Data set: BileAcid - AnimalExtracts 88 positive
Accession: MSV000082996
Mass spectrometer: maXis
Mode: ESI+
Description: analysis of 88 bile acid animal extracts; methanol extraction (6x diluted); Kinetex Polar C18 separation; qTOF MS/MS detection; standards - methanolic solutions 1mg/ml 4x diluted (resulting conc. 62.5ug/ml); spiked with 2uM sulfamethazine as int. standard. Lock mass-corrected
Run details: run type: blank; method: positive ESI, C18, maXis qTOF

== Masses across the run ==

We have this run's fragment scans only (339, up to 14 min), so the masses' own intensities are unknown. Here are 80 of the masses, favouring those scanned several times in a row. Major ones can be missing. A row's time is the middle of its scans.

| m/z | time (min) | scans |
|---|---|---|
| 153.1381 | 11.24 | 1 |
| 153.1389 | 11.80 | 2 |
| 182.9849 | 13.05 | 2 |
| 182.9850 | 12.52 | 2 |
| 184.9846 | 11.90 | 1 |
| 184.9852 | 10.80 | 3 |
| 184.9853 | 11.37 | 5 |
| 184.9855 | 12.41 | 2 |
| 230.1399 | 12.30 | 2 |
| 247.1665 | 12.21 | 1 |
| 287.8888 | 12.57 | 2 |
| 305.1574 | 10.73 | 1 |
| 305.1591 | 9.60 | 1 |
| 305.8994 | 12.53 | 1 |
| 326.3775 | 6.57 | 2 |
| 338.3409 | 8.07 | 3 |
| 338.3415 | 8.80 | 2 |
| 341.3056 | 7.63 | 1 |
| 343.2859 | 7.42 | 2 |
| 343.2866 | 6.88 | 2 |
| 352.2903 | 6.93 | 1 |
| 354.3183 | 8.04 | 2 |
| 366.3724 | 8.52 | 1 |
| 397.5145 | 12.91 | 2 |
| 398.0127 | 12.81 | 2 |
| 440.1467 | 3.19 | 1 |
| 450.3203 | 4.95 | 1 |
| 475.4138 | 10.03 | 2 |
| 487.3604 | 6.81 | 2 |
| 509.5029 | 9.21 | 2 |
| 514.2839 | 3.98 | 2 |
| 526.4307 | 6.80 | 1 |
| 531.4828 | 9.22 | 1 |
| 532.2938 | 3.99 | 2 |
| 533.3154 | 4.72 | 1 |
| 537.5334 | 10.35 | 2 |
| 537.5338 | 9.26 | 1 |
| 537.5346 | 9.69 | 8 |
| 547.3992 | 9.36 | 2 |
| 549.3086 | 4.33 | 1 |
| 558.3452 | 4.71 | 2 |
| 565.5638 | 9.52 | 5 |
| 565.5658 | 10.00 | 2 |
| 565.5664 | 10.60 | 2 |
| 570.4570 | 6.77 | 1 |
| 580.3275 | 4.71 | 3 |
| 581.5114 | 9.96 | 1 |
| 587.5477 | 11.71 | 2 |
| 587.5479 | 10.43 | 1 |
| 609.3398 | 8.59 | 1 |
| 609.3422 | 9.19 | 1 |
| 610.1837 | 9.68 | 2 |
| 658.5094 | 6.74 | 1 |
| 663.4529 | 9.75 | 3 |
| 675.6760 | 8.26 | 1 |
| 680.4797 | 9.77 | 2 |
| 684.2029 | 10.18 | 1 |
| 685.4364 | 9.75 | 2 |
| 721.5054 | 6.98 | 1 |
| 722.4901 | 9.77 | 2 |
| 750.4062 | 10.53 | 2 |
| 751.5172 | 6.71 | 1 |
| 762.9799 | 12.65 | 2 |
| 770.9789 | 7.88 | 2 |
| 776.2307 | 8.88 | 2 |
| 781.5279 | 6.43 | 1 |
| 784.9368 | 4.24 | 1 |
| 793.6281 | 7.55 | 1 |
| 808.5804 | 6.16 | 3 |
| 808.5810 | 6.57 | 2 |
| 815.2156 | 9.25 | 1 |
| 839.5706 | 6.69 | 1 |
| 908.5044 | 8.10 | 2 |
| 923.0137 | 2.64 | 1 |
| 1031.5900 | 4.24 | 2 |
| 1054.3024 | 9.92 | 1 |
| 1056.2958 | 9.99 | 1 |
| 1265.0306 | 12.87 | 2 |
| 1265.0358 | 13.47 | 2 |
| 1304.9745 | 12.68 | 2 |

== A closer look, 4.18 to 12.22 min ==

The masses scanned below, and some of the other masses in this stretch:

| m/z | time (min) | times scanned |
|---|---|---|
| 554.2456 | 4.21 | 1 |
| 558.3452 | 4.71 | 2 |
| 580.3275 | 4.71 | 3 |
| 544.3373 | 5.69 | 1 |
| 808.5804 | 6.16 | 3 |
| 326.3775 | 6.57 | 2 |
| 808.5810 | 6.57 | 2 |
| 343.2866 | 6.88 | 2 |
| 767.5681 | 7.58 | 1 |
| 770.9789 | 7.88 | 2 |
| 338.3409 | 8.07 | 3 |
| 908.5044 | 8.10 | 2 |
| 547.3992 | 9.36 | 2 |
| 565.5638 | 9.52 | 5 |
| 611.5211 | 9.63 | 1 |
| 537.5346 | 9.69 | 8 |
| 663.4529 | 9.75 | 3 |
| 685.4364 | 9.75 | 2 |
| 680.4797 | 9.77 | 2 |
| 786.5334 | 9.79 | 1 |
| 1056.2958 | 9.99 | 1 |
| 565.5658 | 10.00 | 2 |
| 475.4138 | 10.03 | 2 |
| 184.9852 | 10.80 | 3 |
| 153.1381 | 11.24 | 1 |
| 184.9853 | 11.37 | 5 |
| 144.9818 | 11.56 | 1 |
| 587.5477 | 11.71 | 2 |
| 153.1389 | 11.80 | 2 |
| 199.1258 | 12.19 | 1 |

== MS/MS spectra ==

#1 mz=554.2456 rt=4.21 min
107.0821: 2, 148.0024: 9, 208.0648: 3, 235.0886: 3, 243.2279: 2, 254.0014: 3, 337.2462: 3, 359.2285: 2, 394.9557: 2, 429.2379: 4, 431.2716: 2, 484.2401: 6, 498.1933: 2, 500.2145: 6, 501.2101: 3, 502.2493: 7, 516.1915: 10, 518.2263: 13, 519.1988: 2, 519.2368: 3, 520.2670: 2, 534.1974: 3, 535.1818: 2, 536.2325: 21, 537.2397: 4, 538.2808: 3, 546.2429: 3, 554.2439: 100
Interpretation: Mass differences fit 2 H2O to 518.2263, 3 H2O to 500.2145.

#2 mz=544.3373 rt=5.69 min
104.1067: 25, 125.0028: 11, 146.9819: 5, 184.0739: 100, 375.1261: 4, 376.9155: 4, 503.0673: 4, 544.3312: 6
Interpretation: Probably LPC 20:4, C28H50NO7P, as [M+H]+.
Annotated peaks: 104.1067 C5H14NO+; 184.0739 C5H15NO4P+

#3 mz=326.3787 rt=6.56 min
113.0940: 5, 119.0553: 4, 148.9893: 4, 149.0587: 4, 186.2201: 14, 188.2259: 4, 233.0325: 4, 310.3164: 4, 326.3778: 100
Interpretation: Ion formula probably C22H48N+.

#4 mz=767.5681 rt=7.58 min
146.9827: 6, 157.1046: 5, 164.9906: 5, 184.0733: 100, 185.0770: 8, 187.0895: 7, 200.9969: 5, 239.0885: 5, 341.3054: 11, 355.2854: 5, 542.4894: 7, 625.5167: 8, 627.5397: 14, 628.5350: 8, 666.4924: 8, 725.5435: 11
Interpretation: A weak lead: SM 38:5;O3, C43H79N2O7P, [M+H]+.
Annotated peaks: 184.0733 C5H15NO4P+; 341.3054 C21H41O3+; 355.2854 C21H39O4+

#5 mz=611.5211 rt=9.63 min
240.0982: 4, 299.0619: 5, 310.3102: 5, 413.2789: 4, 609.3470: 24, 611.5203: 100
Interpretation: Reads as siloxane background ion. A better scan would help confirm this.

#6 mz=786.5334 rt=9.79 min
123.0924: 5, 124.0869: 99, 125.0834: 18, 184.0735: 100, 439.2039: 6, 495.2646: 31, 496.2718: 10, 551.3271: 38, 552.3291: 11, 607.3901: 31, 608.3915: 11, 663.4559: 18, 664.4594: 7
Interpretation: Fragments with one fitting formula: 124.0869 C6H10N3+, 123.0924 C7H11N2+.

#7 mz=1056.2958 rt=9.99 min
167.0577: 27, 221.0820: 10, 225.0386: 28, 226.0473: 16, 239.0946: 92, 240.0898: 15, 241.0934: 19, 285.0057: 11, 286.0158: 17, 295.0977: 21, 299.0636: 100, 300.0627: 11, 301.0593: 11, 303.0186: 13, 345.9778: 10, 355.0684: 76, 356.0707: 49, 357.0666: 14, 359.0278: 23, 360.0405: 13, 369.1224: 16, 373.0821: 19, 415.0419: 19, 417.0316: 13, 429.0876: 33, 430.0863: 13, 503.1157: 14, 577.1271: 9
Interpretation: Reads as siloxane background ion.

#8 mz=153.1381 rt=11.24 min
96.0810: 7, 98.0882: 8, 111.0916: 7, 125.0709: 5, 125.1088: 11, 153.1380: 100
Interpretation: Ion formula C9H17N2+; adduct and structure open. A better scan would help confirm this.

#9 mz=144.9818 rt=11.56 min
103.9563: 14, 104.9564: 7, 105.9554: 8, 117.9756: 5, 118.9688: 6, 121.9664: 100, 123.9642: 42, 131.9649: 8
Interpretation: Reads as inorganic or metal-containing ion.

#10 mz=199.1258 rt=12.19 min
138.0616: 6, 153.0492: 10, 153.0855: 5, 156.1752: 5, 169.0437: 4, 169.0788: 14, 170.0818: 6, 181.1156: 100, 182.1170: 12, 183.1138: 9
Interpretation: Mass differences fit H2O to 181.1156.

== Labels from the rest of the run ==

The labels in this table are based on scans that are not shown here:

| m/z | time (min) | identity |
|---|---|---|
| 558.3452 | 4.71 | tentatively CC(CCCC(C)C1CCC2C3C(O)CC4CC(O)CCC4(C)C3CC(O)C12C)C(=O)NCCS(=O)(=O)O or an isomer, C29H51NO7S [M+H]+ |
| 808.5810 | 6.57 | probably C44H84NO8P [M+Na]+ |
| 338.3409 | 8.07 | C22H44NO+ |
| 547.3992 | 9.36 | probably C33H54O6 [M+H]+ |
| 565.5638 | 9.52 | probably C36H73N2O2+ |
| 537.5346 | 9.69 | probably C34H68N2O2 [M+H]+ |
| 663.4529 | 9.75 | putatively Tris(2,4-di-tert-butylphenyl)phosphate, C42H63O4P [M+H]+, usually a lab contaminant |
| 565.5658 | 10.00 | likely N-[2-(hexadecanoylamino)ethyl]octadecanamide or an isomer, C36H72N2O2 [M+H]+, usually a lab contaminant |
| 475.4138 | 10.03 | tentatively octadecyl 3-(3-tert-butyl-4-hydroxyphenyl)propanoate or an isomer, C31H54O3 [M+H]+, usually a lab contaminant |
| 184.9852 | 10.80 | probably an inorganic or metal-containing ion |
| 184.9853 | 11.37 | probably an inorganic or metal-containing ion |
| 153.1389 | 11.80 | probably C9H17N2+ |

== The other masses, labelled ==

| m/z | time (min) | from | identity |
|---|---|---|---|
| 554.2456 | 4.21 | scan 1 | not assigned |
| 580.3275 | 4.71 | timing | probably [M+Na]+ of the molecule that gives 558.3452 (C29H51NO7S) |
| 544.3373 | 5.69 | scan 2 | likely LPC 20:4, C28H50NO7P [M+H]+ |
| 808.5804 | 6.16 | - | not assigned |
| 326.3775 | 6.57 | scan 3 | tentatively C22H48N+ |
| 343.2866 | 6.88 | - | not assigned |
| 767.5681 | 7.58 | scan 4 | tentatively SM 38:5;O3, C43H79N2O7P [M+H]+ |
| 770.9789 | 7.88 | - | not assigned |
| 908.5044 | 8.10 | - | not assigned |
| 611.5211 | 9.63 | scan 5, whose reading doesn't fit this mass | not assigned |
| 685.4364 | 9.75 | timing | probably [M+Na]+ of the molecule that gives 663.4529 (putatively Tris(2,4-di-tert-butylphenyl)phosphate), usually a lab contaminant |
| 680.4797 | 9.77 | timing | probably [M+NH4]+ of the molecule that gives 663.4529 (putatively Tris(2,4-di-tert-butylphenyl)phosphate), usually a lab contaminant |
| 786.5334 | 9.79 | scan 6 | not assigned |
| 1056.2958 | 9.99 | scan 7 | probably a siloxane background ion |
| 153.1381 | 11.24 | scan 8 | probably C9H17N2+ |
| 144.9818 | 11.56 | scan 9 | probably an inorganic or metal-containing ion |
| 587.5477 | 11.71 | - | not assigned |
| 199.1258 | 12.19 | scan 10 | not assigned |

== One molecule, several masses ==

- At 4.71 min, 2 masses probably come from one molecule, tentatively CC(CCCC(C)C1CCC2C3C(O)CC4CC(O)CCC4(C)C3CC(O)C12C)C(=O)NCCS(=O)(=O)O or an isomer (C29H51NO7S): 558.3452 [M+H]+ and 580.3275 [M+Na]+.
- At 9.75 min, 3 masses probably come from one molecule, putatively Tris(2,4-di-tert-butylphenyl)phosphate (C42H63O4P), usually a lab contaminant: 663.4529 [M+H]+, 685.4364 [M+Na]+ and 680.4797 [M+NH4]+.